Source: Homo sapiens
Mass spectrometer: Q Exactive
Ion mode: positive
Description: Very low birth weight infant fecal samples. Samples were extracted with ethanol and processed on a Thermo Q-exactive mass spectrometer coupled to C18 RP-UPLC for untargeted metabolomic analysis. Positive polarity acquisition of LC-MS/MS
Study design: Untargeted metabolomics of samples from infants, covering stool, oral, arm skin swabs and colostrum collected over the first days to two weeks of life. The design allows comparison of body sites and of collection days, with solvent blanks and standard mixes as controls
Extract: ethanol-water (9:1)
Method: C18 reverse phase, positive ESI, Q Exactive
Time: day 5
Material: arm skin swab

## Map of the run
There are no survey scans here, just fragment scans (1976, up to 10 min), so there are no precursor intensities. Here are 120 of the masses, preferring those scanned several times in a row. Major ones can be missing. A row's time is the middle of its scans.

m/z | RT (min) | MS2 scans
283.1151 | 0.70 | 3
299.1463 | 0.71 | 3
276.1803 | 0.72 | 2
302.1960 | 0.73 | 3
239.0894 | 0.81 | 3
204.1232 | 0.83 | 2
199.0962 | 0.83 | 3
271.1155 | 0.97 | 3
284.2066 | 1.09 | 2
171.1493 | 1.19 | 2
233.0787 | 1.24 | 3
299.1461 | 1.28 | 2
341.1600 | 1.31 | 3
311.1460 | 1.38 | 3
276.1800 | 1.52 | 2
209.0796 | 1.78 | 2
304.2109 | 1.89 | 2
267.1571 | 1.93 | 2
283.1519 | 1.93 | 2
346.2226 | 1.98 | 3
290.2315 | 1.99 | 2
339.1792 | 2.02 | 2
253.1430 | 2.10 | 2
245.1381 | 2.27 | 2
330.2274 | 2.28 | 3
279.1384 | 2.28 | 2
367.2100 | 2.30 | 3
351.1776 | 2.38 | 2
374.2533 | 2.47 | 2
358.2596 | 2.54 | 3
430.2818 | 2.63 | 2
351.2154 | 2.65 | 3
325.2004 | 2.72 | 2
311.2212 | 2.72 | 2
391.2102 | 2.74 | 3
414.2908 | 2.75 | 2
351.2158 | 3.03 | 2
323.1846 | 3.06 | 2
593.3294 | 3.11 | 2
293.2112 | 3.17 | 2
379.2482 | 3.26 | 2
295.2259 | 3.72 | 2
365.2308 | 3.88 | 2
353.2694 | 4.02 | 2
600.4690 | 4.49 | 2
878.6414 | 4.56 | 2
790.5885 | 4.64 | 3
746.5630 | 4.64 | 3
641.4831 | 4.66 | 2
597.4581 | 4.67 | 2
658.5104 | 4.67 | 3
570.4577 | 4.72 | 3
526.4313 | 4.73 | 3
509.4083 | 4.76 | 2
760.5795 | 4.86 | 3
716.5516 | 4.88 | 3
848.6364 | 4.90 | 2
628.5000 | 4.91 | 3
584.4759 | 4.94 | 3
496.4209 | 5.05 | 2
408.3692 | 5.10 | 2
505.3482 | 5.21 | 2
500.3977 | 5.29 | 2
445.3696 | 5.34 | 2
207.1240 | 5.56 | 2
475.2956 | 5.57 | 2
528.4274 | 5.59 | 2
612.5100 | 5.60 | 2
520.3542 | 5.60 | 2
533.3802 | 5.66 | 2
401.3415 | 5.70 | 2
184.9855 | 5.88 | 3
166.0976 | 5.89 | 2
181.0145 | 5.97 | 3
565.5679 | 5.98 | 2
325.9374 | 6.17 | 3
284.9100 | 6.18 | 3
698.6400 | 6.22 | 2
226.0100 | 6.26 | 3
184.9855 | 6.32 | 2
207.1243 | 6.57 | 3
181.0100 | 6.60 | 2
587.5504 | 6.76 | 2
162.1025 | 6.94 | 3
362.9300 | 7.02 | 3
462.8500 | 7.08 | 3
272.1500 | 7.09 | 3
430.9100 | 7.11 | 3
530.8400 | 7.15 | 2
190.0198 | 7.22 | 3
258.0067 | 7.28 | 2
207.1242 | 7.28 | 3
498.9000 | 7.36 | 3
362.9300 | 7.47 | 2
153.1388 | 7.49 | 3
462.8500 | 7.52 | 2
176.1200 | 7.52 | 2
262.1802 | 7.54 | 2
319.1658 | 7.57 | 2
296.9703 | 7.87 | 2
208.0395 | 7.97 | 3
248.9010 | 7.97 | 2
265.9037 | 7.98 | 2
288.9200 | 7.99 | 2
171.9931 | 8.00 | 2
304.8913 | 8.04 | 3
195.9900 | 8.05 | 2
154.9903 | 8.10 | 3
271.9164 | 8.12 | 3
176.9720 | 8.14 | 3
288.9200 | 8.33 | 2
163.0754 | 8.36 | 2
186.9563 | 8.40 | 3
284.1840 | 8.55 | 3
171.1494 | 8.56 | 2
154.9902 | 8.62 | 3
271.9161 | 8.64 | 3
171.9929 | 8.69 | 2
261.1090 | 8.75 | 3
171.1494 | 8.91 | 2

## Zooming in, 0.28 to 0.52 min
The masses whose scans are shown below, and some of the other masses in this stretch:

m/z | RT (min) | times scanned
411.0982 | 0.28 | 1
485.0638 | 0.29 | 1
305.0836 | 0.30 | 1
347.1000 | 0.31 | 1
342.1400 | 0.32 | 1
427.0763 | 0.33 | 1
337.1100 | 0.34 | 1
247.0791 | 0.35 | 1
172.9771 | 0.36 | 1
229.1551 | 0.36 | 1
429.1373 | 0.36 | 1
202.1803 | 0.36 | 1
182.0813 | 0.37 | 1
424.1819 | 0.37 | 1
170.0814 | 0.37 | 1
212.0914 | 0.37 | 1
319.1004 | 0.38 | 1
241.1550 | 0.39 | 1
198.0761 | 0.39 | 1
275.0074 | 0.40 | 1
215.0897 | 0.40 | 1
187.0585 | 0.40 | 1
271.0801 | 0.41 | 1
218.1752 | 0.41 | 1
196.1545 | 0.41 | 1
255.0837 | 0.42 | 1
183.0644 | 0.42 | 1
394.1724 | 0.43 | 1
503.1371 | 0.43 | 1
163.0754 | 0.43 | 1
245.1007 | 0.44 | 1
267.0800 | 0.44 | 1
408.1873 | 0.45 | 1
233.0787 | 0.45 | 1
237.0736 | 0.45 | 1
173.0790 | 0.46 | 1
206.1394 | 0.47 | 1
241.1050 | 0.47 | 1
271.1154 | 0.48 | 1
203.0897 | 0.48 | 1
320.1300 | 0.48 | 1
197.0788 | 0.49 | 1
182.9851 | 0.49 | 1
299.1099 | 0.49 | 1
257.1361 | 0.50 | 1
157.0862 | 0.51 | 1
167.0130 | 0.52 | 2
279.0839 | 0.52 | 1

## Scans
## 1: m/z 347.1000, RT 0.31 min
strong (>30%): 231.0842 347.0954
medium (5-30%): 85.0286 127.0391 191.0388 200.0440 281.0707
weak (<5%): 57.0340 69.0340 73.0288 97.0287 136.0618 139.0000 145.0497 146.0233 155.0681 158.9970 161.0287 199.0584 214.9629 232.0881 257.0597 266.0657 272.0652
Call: Low-mass fragments fit 85.0286 C4H5O2+, 73.0288 C3H5O2+. No formula scored well. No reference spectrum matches.

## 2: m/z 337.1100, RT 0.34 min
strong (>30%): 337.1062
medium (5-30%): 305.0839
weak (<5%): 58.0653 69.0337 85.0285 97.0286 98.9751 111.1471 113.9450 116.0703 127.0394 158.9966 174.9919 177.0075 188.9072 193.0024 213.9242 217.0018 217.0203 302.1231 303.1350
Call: Neutral losses: CH4O to 305.0839. Low-mass fragments fit 116.0703 C5H10NO2+, 85.0285 C4H5O2+, 58.0653 C3H8N+. No formula scored well. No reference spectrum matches.

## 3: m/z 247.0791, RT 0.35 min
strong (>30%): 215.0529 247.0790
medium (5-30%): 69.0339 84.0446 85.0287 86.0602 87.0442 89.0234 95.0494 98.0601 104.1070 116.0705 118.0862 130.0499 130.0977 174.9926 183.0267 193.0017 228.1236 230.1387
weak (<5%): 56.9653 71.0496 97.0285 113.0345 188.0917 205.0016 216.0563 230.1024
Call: Ion C8H16NaO7+, likely [M+Na]+ of C8H16O7; structure open. A better scan would help confirm this. Estimated probability 0.87.
Possible structures for C8H16O7 [M+Na]+ (probability):
2-(1,2-dihydroxyethyl)-6-methoxyoxane-3,4,5-triol, COC1OC(C(O)CO)C(O)C(O)C1O (0.08)
2-(hydroxymethyl)-2,6-dimethoxyoxane-3,4,5-triol, COC1OC(CO)(OC)C(O)C(O)C1O (0.06)
something else (0.86)
Peak formulas, by exact mass:
69.0339 C4H5O+
71.0496 C4H7O+ (loss of C4H9NaO6)
85.0287 C4H5O2+
87.0442 C4H7O2+ (loss of C4H9NaO5)
89.0234 C3H5O3+ (loss of C5H11NaO4)
95.0494 C6H7O+
97.0285 C5H5O2+
215.0529 C7H12NaO6+ (loss of CH4O)
247.0790 precursor

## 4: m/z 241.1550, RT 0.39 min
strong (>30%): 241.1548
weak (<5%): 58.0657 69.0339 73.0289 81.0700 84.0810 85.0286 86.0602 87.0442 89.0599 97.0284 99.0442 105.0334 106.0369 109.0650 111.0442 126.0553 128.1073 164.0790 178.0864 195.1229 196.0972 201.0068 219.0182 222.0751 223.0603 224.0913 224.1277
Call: Tentative composition C12H21N2O3+. Estimated probability 0.63.
Peak formulas, by exact mass:
58.0657 C3H8N+ (loss of C9H13NO3)
69.0339 C4H5O+ (loss of C8H16N2O2)
73.0289 C3H5O2+ (loss of C9H16N2O)
81.0700 C6H9+ (loss of C6H12N2O3)
84.0810 C5H10N+ (loss of C7H11NO3)
85.0286 C4H5O2+ (loss of C8H16N2O)
86.0602 C4H8NO+ (loss of C8H13NO2)
87.0442 C4H7O2+ (loss of C8H14N2O)
97.0284 C5H5O2+ (loss of C7H16N2O)
99.0442 C5H7O2+ (loss of C7H14N2O)
105.0334 C7H5O+
109.0650 C7H9O+ (loss of C5H12N2O2)
111.0442 C6H7O2+ (loss of C6H14N2O)
126.0553 C6H8NO2+ (loss of C6H13NO)
128.1073 C7H14NO+ (loss of C5H7NO2)
178.0864 C10H12NO2+
196.0972 C10H14NO3+ (loss of C2H7N)
224.1277 C12H18NO3+ (loss of NH3)
241.1548 precursor

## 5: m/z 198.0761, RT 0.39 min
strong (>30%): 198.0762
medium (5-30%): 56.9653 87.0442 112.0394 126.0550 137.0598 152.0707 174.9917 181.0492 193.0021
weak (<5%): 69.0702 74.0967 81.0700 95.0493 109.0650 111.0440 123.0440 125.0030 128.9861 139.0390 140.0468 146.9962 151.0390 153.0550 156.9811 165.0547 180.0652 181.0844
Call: Likely calcium adduct ion: CaC3H16N3O4+. Estimated probability 0.56.

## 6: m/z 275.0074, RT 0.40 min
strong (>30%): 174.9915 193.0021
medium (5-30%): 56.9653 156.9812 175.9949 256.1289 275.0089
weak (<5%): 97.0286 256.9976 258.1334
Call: Likely metal adduct ion. Estimated probability 0.89.

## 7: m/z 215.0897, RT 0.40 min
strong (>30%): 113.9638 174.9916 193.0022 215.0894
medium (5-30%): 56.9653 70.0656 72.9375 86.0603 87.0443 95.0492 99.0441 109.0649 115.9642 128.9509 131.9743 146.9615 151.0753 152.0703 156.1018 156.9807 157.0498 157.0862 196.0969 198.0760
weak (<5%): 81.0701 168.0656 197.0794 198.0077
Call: Low-mass fragments fit 87.0443 C4H7O2+, 86.0603 C4H8NO+, 70.0656 C4H8N+. No formula scored well. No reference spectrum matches.

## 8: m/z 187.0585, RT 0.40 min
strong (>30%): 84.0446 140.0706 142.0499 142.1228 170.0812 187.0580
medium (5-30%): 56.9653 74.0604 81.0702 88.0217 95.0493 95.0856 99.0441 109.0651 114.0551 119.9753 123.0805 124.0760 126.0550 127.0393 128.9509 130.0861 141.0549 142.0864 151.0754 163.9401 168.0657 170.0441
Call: Low-mass fragments fit 142.0499 C6H8NO3+, 114.0551 C5H8NO2+, 84.0446 C4H6NO+, 81.0702 C6H9+. Often a marker: 84.0446 (glutamate or glutamine fragment); isomers are possible. No formula scored well. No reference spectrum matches.

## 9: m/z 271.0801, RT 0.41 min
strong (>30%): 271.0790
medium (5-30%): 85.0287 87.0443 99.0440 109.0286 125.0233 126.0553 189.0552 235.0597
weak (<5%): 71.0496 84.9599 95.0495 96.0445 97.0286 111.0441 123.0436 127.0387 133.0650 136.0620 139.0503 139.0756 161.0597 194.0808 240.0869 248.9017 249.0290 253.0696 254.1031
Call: Neutral losses: H2O to 253.0696, 2 H2O to 235.0597, C6H10O4 to 125.0233, C6H10O5 to 109.0286. Low-mass fragments fit 87.0443 C4H7O2+, 85.0287 C4H5O2+. No formula scored well. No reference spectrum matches.

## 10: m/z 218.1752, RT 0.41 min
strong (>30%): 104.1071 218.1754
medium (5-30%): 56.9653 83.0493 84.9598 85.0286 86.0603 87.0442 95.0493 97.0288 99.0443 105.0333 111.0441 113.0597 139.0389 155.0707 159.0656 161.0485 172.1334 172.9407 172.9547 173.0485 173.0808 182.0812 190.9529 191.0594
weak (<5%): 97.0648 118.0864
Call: Tentative composition C11H24NO3+. Estimated probability 0.77.
Peak formulas, by exact mass:
83.0493 C5H7O+
85.0286 C4H5O2+
86.0603 C4H8NO+ (loss of C7H16O2)
87.0442 C4H7O2+ (loss of C7H17NO)
95.0493 C6H7O+
97.0288 C5H5O2+
97.0648 C6H9O+
99.0443 C5H7O2+
104.1071 C5H14NO+ (loss of C6H10O2)
111.0441 C6H7O2+
113.0597 C6H9O2+
118.0864 C5H12NO2+ (loss of C6H12O)
172.1334 C9H18NO2+ (loss of C2H6O)
218.1754 precursor

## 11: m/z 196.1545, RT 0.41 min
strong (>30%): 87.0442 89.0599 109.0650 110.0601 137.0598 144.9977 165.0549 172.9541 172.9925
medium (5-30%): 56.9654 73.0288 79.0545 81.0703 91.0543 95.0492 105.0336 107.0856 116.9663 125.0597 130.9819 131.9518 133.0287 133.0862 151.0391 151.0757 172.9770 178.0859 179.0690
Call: The ion is C8H22NO4+. A better scan would help confirm this. Some main peaks are unassigned, so the spectrum may be mixed.

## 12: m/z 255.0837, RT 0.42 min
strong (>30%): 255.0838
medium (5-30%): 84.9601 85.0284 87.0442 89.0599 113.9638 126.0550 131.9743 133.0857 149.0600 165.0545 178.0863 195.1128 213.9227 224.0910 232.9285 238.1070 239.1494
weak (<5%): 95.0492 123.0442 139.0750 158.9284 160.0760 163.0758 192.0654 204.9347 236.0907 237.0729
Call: Tentative composition C10H16NaO6+.

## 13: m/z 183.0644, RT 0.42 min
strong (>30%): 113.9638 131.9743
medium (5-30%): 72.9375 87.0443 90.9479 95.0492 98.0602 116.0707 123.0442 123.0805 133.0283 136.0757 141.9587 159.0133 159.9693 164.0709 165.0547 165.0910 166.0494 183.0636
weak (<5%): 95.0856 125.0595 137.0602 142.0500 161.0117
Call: The ion is C9H11O4+. A better scan would help confirm this. Some main peaks are unassigned, so the spectrum may be mixed.

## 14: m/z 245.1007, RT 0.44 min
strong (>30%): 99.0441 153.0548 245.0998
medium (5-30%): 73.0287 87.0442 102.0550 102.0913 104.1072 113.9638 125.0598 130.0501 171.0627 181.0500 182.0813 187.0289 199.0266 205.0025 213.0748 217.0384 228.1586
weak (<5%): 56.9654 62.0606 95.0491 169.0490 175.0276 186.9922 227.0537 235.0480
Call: Ion C9H18NaO6+, likely [M+Na]+ of C9H18O6; structure open.

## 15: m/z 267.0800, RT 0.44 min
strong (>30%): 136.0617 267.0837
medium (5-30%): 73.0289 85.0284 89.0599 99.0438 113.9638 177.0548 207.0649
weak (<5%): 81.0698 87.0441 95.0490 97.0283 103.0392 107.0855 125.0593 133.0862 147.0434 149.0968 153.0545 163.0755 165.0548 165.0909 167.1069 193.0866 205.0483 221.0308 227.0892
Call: Low-mass fragments fit 149.0968 C10H13O+, 107.0855 C8H11+, 103.0392 C4H7O3+, 89.0599 C4H9O2+, 87.0441 C4H7O2+, 85.0284 C4H5O2+, 81.0698 C6H9+, 73.0289 C3H5O2+. Often a marker: 89.0599 (polyethylene glycol unit); isomers are possible. No formula scored well. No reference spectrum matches.

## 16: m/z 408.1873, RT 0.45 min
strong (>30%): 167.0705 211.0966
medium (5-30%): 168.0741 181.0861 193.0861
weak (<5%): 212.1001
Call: [M+NH4]+ of C17H26O10; a weak lead is COc1cc(CC(O)CO)cc(OC)c1OC1OC(CO)C(O)C(O)C1O or something close to it. Estimated probability 0.53.
Peak formulas, by exact mass:
167.0705 C9H11O3+
181.0861 C10H13O3+
193.0861 C11H13O3+
211.0966 C11H15O4+ (loss of C6H15NO6)

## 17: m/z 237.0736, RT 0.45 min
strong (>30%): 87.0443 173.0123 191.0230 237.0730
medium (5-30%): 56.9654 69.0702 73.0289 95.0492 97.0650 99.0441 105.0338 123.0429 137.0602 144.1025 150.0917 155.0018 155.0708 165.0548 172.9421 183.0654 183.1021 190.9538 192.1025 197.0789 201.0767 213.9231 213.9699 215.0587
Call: Low-mass fragments fit 155.0708 C8H11O3+, 87.0443 C4H7O2+, 73.0289 C3H5O2+, 69.0702 C5H9+. No formula scored well. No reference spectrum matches.

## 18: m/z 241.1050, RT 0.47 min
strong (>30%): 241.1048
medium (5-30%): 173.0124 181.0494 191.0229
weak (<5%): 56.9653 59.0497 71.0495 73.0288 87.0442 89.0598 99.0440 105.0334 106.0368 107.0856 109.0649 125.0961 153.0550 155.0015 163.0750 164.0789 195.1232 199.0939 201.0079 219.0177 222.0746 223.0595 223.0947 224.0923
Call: Tentative composition C10H18NaO5+. This ion alone may not settle the call.

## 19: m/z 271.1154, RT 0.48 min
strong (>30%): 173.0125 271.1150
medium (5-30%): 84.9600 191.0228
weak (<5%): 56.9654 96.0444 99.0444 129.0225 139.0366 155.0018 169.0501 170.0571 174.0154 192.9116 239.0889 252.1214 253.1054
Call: Tentative composition C11H20NaO6+. A better scan would help confirm this.

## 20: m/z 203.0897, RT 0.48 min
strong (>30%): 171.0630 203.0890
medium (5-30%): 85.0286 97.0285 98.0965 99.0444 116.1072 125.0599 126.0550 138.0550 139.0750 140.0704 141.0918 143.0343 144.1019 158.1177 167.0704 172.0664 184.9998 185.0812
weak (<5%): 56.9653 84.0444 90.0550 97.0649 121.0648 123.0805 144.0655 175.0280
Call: Ion C7H16NaO5+, likely [M+Na]+ of C7H16O5; structure open. A better scan would help confirm this. Estimated probability 0.90.
Possible structures for C7H16O5 [M+Na]+ (probability):
COC(CC(O)C(O)CO)OC (in silico) (0.07)
COC(OC)C(O)C(O)C(C)O (in silico) (0.04)
something else (0.89)
Peak formulas, by exact mass:
85.0286 C4H5O2+
97.0285 C5H5O2+
97.0649 C6H9O+
99.0444 C5H7O2+
125.0599 C7H9O2+
171.0630 C6H12NaO4+ (loss of CH4O)
203.0890 precursor

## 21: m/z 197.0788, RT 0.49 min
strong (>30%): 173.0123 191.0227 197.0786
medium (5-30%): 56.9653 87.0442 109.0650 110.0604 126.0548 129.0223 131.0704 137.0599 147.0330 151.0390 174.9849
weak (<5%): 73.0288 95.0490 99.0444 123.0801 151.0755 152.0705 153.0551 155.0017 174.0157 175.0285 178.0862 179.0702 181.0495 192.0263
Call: Tentative composition C8H14NaO4+. A better scan would help confirm this.

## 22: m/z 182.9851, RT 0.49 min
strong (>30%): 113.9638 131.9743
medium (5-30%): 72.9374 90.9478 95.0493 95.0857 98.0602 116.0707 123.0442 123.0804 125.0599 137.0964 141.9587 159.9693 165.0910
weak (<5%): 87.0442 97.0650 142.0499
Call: Likely iron adduct ion: FeC5H7N2O2+. A better scan would help confirm this. Estimated probability 0.92.

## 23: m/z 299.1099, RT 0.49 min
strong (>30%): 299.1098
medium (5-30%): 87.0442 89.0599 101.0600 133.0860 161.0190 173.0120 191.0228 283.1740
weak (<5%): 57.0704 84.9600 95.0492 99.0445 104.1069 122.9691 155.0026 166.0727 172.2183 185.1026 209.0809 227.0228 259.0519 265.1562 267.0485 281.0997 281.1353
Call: Likely calcium adduct ion: CaC12H23N2O2S+. Estimated probability 0.50.

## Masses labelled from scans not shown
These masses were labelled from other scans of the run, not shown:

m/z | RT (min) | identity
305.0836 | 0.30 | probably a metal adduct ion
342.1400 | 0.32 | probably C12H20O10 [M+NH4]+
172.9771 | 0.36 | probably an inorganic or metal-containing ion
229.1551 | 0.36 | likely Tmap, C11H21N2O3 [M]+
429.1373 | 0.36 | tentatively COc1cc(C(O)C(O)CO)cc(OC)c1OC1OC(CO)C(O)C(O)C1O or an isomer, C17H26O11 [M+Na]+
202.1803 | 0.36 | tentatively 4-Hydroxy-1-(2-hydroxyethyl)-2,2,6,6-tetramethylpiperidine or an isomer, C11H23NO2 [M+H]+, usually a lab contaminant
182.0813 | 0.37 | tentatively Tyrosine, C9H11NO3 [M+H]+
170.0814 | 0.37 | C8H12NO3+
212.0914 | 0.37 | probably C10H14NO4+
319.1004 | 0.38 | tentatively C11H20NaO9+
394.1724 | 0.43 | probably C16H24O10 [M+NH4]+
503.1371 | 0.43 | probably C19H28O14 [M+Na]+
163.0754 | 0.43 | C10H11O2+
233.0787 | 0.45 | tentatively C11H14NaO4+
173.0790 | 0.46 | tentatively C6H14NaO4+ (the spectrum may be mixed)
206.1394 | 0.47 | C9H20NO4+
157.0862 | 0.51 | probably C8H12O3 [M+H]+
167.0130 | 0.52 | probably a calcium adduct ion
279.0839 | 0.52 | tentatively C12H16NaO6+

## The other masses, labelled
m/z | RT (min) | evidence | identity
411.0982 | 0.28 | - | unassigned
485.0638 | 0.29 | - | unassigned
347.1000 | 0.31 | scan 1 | unassigned
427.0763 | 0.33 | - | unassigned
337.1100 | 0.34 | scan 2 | unassigned
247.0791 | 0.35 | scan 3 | probably C8H16O7 [M+Na]+
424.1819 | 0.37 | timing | probably [M+NH4]+ of the molecule that gives 429.1373 (C17H26O11)
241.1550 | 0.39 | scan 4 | tentatively C12H21N2O3+
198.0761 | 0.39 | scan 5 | probably a calcium adduct ion
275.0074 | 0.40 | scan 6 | probably a metal adduct ion
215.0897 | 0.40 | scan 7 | unassigned
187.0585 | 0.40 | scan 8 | unassigned
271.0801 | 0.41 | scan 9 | unassigned
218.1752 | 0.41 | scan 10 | tentatively C11H24NO3+
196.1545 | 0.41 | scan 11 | probably C8H22NO4+ (the spectrum may be mixed)
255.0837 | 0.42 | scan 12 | tentatively C10H16NaO6+
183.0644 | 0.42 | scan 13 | probably C9H11O4+ (the spectrum may be mixed)
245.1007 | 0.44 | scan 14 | probably C9H18O6 [M+Na]+
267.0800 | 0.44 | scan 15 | unassigned
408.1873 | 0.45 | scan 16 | tentatively COc1cc(CC(O)CO)cc(OC)c1OC1OC(CO)C(O)C(O)C1O or an isomer, C17H26O10 [M+NH4]+
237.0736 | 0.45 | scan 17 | unassigned
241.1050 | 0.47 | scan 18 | tentatively C10H18NaO5+
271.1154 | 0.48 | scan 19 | tentatively C11H20NaO6+
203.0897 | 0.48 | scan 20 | probably C7H16O5 [M+Na]+
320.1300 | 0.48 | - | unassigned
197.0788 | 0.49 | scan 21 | tentatively C8H14NaO4+
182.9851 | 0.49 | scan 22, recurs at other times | probably an iron adduct ion (perhaps background, or a peak's tail)
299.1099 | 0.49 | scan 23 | probably a calcium adduct ion
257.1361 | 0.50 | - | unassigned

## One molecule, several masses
- At 0.36 min, 2 masses probably come from one molecule, tentatively COc1cc(C(O)C(O)CO)cc(OC)c1OC1OC(CO)C(O)C(O)C1O or an isomer (C17H26O11): 429.1373 [M+Na]+ and 424.1819 [M+NH4]+.